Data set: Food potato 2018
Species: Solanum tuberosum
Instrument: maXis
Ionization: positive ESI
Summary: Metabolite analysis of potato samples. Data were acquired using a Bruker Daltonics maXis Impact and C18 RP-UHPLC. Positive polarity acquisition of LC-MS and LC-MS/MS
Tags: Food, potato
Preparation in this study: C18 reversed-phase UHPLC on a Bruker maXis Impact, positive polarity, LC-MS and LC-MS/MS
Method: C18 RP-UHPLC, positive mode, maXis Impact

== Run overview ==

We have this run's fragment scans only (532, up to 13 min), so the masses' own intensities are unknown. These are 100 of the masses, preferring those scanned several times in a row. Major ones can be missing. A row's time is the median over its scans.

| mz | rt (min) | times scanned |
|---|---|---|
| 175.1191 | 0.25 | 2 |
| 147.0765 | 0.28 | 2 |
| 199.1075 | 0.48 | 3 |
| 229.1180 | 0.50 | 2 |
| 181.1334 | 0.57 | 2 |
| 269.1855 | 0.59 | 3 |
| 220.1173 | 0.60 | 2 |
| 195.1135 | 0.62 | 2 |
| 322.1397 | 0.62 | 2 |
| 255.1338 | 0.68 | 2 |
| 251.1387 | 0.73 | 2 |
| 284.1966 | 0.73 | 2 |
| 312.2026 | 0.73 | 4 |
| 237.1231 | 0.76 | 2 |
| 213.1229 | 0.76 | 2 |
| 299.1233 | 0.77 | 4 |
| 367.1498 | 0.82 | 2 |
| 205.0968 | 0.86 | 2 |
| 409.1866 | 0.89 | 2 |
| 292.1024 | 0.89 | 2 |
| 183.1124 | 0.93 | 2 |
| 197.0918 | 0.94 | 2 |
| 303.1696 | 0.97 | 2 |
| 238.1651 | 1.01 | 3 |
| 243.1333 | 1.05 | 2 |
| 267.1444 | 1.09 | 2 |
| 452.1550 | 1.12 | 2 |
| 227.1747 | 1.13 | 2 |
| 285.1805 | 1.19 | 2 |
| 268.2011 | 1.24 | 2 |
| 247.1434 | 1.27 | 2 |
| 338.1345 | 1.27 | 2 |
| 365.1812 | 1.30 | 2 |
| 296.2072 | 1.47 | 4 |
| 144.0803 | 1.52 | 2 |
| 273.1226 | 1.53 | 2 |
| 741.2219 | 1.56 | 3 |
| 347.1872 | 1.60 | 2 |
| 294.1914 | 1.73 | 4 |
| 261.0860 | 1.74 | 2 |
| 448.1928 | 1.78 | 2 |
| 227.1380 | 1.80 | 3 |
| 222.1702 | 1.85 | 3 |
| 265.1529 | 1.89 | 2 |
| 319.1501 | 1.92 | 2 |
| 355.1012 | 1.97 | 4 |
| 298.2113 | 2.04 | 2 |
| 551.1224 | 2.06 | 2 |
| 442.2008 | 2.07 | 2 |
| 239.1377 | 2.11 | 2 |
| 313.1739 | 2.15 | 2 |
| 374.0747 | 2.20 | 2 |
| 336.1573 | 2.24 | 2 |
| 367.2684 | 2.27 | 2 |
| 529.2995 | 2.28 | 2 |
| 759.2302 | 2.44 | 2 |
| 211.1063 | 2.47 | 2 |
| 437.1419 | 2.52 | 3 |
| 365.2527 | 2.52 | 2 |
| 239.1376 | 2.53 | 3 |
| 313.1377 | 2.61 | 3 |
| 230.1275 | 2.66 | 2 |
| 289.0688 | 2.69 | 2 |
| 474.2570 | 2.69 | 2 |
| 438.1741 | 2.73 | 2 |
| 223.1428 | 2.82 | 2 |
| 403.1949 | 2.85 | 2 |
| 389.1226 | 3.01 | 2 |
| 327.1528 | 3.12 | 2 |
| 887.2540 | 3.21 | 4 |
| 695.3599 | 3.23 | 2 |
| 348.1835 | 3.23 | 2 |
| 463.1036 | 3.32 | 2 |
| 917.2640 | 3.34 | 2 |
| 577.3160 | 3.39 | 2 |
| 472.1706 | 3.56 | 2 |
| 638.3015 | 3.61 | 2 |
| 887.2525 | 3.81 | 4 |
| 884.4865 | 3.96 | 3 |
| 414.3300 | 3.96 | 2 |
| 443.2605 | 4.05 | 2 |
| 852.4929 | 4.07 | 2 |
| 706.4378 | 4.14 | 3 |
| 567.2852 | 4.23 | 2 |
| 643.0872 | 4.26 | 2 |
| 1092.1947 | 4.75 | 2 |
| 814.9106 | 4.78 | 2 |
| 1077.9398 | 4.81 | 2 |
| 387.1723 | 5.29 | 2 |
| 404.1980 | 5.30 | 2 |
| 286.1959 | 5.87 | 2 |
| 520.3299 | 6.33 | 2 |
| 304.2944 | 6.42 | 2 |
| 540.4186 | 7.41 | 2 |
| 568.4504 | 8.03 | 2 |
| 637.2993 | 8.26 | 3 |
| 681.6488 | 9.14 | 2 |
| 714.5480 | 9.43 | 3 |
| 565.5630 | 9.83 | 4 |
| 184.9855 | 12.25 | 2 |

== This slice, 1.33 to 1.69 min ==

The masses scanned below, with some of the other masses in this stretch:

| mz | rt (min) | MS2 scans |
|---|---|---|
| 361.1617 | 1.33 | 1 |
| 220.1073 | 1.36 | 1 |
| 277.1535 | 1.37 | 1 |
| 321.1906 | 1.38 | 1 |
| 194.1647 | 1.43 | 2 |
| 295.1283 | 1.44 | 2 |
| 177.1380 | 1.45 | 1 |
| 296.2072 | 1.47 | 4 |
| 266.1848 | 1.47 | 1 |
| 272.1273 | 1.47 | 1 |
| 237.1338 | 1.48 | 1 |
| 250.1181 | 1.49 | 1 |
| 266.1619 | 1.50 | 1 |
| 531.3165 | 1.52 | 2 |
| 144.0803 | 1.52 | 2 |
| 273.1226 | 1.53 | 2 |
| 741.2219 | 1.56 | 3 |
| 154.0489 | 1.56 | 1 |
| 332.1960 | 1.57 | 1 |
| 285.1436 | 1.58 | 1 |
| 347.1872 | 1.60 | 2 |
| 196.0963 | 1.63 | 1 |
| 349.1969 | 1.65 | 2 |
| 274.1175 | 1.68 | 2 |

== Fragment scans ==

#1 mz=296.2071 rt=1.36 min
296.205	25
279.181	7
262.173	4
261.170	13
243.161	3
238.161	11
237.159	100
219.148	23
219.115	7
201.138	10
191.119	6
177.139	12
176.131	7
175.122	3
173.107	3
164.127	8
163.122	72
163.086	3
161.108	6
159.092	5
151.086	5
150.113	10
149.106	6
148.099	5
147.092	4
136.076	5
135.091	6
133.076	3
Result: Precursor loses H2O + NH3 to 261.170.

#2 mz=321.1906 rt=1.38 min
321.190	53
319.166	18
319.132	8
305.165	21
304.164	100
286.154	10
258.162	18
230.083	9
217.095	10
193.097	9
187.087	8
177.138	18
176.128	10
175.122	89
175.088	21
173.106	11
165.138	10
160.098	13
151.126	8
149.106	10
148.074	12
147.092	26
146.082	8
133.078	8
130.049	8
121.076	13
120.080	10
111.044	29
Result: Formula only (level 4): C16H24N4O3, [M+H]+.
Peak assignments: 111.044 C6H7O2+; 120.080 C8H10N+; 121.076 C7H9N2+; 130.049 C5H8NO3+; 147.092 C9H11N2+; 149.106 C9H13N2+; 160.098 C7H14NO3+; 165.138 C10H17N2+; 173.106 C11H13N2+; 175.122 C11H15N2+; 177.138 C11H17N2+; 187.087 C11H11N2O+; 193.097 C10H13N2O2+; 258.162 C15H20N3O+ (loss of CH5NO2); 286.154 C16H20N3O2+ (loss of H2O + NH3); 304.164 C16H22N3O3+ (loss of NH3); 321.190 precursor

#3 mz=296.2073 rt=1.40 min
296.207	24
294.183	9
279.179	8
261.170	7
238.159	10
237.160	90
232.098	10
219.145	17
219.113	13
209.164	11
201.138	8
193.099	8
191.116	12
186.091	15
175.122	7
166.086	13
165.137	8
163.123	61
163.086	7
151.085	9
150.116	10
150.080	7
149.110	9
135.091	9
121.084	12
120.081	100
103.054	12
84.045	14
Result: By mass alone: 135.091 C8H11N2+, 120.081 C8H10N+, 84.045 C4H6NO+. Commonly read as 120.081 (phenylalanine immonium), though other structures fit. Candidate ion formulas, none certain: C14H26N5O2+ 0.10.

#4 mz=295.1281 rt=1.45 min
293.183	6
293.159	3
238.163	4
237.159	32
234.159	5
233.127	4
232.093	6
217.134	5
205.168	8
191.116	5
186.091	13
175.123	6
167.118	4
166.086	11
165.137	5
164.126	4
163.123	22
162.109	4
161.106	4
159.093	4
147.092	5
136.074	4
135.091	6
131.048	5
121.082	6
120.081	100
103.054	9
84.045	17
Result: Glutamylphenylalanine, NC(CCC(=O)NC(Cc1ccccc1)C(=O)O)C(=O)O; C14H18N2O5, [M+H]+. No standard was run. Confidence 1.00.
Chance of each structure for C14H18N2O5 [M+H]+: Glutamylphenylalanine, NC(CCC(=O)NC(Cc1ccccc1)C(=O)O)C(=O)O (100%); none of these (0%)
Peak assignments: 84.045 C4H6NO+; 103.054 C8H7+; 120.081 C8H10N+ phenylalanine immonium; 131.048 C9H7O+; 135.091 C8H11N2+; 147.092 C9H11N2+; 161.106 C10H13N2+; 163.123 C10H15N2+; 166.086 C9H12NO2+ (*NC(Cc1ccccc1)C(=O)O); 175.123 C11H15N2+; 186.091 C12H12NO+; 191.116 C11H15N2O+; 217.134 C13H17N2O+ (loss of CH2O4); 233.127 C13H17N2O2+ (loss of CH2O3)

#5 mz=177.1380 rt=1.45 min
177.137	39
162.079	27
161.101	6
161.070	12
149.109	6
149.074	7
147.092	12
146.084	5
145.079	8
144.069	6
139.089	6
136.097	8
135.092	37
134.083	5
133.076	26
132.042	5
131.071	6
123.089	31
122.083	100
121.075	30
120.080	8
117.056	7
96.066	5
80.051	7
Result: C11H17N2+; most likely C11H16N2 as [M+H]+. No structure assigned. Confidence 0.81.
Peak assignments: 120.080 C8H10N+ (loss of C3H7N); 121.075 C7H9N2+ (loss of C4H8); 133.076 C8H9N2+ (loss of C3H8); 135.092 C8H11N2+ (loss of C3H6); 147.092 C9H11N2+ (loss of C2H6); 177.137 precursor

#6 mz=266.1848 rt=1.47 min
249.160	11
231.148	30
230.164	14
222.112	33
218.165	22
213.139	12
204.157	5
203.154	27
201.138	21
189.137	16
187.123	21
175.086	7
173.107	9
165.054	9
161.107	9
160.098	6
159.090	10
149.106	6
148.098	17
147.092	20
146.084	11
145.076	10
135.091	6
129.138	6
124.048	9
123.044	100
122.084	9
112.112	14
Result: Precursor loses NH3 to 249.160, H2O + NH3 to 231.148, 2 H2O to 230.164. By mass alone: 161.107 C10H13N2+, 135.091 C8H11N2+, 129.138 C7H17N2+, 112.112 C7H14N+.

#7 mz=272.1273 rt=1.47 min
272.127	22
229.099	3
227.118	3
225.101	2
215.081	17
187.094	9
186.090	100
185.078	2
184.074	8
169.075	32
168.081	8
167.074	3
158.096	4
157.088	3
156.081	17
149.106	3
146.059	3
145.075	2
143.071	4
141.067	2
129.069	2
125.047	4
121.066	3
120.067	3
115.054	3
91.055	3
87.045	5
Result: Ion formula probably C16H18NO3+. Confidence 0.69.
Peak assignments: 87.045 C4H7O2+; 156.081 C11H10N+; 158.096 C11H12N+; 168.081 C12H10N+; 186.090 C12H12NO+ (loss of C4H6O2); 272.127 precursor

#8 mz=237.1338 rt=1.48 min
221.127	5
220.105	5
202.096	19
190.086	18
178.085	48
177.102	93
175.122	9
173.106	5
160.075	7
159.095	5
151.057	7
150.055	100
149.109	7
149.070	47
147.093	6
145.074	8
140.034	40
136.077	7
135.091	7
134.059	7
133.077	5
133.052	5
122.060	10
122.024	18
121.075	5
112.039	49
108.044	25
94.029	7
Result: Ion formula probably C11H17N4O2+. The call may need more than this one scan. Confidence 0.74.
Peak assignments: 94.029 C5H4NO+; 108.044 C6H6NO+; 112.039 C5H6NO2+; 121.075 C7H9N2+; 122.024 C6H4NO2+; 122.060 C7H8NO+; 133.052 C6H5N4+; 133.077 C8H9N2+; 135.091 C8H11N2+; 136.077 C8H10NO+; 147.093 C9H11N2+ (loss of C2H6N2O2); 149.070 C8H9N2O+ (loss of C3H8N2O); 150.055 C8H8NO2+ (loss of C3H9N3); 160.075 C10H10NO+ (loss of CH7N3O); 177.102 C10H13N2O+ (loss of CH4N2O); 178.085 C10H12NO2+ (loss of CH5N3); 202.096 C11H12N3O+ (loss of H2O + NH3)

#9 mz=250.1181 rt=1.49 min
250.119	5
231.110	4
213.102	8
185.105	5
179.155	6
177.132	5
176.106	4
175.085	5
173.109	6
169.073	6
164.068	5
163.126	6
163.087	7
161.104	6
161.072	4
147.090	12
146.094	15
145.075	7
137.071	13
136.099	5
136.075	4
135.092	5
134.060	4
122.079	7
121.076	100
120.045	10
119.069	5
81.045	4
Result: Ion formula probably C12H16N3O3+. Confidence 0.59.
Peak assignments: 120.045 C7H6NO+; 121.076 C7H9N2+; 134.060 C8H8NO+; 135.092 C8H11N2+; 136.075 C8H10NO+; 137.071 C7H9N2O+; 145.075 C9H9N2+; 147.090 C9H11N2+; 163.087 C9H11N2O+ (loss of C3H5NO2); 250.119 precursor

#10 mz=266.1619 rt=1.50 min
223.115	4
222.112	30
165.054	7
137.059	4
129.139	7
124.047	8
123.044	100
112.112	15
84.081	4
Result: By mass alone: 129.139 C7H17N2+, 112.112 C7H14N+. Candidate ion formulas, none certain: C12H20N5O2+ 0.09.

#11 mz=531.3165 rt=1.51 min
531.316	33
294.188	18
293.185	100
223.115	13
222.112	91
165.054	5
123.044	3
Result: Likely Kukoamine A, O=C(CCc1ccc(O)c(O)c1)NCCCNCCCCNCCCNC(=O)CCc1ccc(O)c(O)c1 (C28H42N4O6, [M+H]+). Confidence 0.80. Class: Phenols.
Chance of each structure for C28H42N4O6 [M+H]+: Kukoamine A, O=C(CCc1ccc(O)c(O)c1)NCCCNCCCCNCCCNC(=O)CCc1ccc(O)c(O)c1 (80%); Kukoamine B, NCCCN(CCCCNCCCNC(=O)CCc1ccc(O)c(O)c1)C(=O)CCc1ccc(O)c(O)c1 (14%); none of these (6%)
Peak assignments: 165.054 C9H9O3+ (*C(=O)CCc1ccc(O)c(O)c1); 222.112 C12H16NO3+ (*CCCNC(=O)CCc1ccc(O)c(O)c1); 293.185 C16H25N2O3+ (*CCCCNCCCNC(=O)CCc1ccc(O)c(O)c1); 531.316 precursor

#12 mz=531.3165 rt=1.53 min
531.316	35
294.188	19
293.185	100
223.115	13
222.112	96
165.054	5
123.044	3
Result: Likely Kukoamine A, O=C(CCc1ccc(O)c(O)c1)NCCCNCCCCNCCCNC(=O)CCc1ccc(O)c(O)c1 (C28H42N4O6, [M+H]+). Confidence 0.80. Class: Phenols.
Chance of each structure for C28H42N4O6 [M+H]+: Kukoamine A, O=C(CCc1ccc(O)c(O)c1)NCCCNCCCCNCCCNC(=O)CCc1ccc(O)c(O)c1 (80%); Kukoamine B, NCCCN(CCCCNCCCNC(=O)CCc1ccc(O)c(O)c1)C(=O)CCc1ccc(O)c(O)c1 (14%); none of these (6%)
Peak assignments: 165.054 C9H9O3+ (*C(=O)CCc1ccc(O)c(O)c1); 222.112 C12H16NO3+ (*CCCNC(=O)CCc1ccc(O)c(O)c1); 293.185 C16H25N2O3+ (*CCCCNCCCNC(=O)CCc1ccc(O)c(O)c1); 531.316 precursor

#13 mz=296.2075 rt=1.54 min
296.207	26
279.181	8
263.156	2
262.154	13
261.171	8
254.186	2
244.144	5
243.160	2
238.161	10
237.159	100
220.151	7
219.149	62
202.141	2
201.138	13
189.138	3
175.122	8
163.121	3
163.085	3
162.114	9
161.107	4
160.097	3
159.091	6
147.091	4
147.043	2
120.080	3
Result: Ion formula probably C14H26N5O2+. Confidence 0.51.
Peak assignments: 159.091 C10H11N2+; 175.122 C11H15N2+; 201.138 C13H17N2+; 219.149 C13H19N2O+ (loss of CH7N3O); 237.159 C13H21N2O2+ (loss of CH5N3); 261.171 C14H21N4O+ (loss of H2O + NH3); 279.181 C14H23N4O2+ (loss of NH3); 296.207 precursor

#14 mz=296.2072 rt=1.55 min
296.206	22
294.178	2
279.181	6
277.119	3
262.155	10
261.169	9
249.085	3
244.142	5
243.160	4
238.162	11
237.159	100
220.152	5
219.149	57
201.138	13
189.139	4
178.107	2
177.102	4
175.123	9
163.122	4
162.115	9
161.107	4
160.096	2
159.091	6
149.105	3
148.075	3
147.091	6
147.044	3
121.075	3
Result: Ion formula probably C14H26N5O2+. Confidence 0.51.
Peak assignments: 147.091 C9H11N2+; 159.091 C10H11N2+; 161.107 C10H13N2+; 175.123 C11H15N2+; 177.102 C10H13N2O+; 201.138 C13H17N2+; 219.149 C13H19N2O+ (loss of CH7N3O); 237.159 C13H21N2O2+ (loss of CH5N3); 261.169 C14H21N4O+ (loss of H2O + NH3); 279.181 C14H23N4O2+ (loss of NH3); 296.206 precursor

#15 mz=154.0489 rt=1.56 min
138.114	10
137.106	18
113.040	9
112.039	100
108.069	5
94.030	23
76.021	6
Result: Precursor loses C2H2O to 112.039. Candidate ion formulas, none certain: C7H8NO3+ 0.69. If right, neutral C7H7NO3, [M+H]+. Assuming C7H8NO3+: peaks explained: 112.039 C5H6NO2+, 94.030 C5H4NO+.

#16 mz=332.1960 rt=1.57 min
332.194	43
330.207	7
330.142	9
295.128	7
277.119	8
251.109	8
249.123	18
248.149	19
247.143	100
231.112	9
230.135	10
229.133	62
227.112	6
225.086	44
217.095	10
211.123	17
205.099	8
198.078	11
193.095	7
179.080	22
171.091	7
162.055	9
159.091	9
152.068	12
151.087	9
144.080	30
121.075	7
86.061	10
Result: Ion formula probably C18H26N3O3+. Confidence 0.71.
Chance of each structure for C18H25N3O3 [M+H]+: CC(C)NC(=O)OC1C(=O)N(Cc2ccccc2)C2CN(C)CC12 (39%); CC(C)NC(=O)N1CCC2(CC1)CC(=O)N(Cc1ccccc1)O2 (12%); none of these (49%)
Peak assignments: 121.075 C7H9N2+; 144.080 C10H10N+; 151.087 C8H11N2O+; 159.091 C10H11N2+; 162.055 C9H8NO2+; 171.091 C11H11N2+; 179.080 C9H11N2O2+; 205.099 C11H13N2O2+; 211.123 C14H15N2+; 229.133 C14H17N2O+; 231.112 C13H15N2O2+; 247.143 C14H19N2O2+ (loss of C4H7NO); 249.123 C13H17N2O3+ (loss of C5H9N); 332.194 precursor

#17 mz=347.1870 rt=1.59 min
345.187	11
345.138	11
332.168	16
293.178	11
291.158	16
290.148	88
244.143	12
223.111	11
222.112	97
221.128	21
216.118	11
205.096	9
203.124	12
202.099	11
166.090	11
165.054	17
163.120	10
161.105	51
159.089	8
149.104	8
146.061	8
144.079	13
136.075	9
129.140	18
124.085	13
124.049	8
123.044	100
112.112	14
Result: By mass alone: 112.112 C7H14N+.

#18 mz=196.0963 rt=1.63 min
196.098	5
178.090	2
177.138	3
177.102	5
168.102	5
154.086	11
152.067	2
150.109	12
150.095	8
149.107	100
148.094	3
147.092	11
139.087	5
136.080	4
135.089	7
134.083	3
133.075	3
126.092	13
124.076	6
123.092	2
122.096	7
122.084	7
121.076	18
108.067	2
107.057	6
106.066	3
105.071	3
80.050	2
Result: Ion formula probably C10H14NO3+. Some main peaks are unassigned, so the spectrum may be mixed.

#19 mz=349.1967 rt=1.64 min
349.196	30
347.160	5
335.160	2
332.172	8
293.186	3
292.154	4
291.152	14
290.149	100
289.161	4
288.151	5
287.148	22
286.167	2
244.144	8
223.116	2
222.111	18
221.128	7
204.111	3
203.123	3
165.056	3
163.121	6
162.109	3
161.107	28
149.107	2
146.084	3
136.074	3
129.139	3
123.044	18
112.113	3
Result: Candidate ion formulas, none certain: C15H29N2O7+ 0.73; C16H25N6O3+ 0.27. Assuming C15H29N2O7+: assigned ions: 332.172 C15H26NO7+, 287.148 C14H23O6+, 222.111 C12H16NO3+, 221.128 C12H17N2O2+, 161.107 C10H13N2+, 123.044 C7H7O2+.

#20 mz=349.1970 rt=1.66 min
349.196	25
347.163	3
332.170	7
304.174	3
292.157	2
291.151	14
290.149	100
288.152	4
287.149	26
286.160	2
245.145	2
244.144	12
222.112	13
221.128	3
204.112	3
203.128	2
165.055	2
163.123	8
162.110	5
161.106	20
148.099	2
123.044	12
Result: Candidate ion formulas, none certain: C15H29N2O7+ 0.58. Assuming C15H29N2O7+: fragment formulas: 332.170 C15H26NO7+, 287.149 C14H23O6+, 222.112 C12H16NO3+, 163.123 C10H15N2+, 161.106 C10H13N2+, 123.044 C7H7O2+.

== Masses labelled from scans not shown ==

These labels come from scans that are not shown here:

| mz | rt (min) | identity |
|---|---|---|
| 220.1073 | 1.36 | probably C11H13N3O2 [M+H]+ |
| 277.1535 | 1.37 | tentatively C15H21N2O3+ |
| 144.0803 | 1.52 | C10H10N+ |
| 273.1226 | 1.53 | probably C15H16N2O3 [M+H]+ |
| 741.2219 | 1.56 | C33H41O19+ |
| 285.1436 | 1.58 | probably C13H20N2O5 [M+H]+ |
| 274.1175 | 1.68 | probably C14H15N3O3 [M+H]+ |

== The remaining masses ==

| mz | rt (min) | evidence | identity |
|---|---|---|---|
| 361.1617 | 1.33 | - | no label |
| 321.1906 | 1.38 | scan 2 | probably C16H24N4O3 [M+H]+ |
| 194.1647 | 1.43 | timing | probably [M+NH4]+ of the molecule that gives 177.1380 (C11H16N2) |
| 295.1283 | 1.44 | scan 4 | Glutamylphenylalanine, C14H18N2O5 [M+H]+ |
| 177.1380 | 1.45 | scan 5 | probably C11H16N2 [M+H]+ |
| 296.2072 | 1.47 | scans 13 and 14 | tentatively C14H26N5O2+ |
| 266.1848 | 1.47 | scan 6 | no label |
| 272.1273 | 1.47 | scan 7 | tentatively C16H18NO3+ |
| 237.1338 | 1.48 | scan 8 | tentatively C11H17N4O2+ |
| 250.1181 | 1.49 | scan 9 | tentatively C12H16N3O3+ |
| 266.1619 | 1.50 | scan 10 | no label |
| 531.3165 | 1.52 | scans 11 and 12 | likely Kukoamine A, C28H42N4O6 [M+H]+ |
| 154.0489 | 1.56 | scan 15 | no label |
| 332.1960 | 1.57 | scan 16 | tentatively C18H26N3O3+ |
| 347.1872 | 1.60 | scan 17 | no label |
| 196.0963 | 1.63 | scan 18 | tentatively C10H14NO3+ (the spectrum may be mixed) |
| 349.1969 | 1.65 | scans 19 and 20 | no label |

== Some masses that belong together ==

- At 1.45 min, 2 masses probably come from one molecule, C11H16N2: 177.1380 [M+H]+ and 194.1647 [M+NH4]+.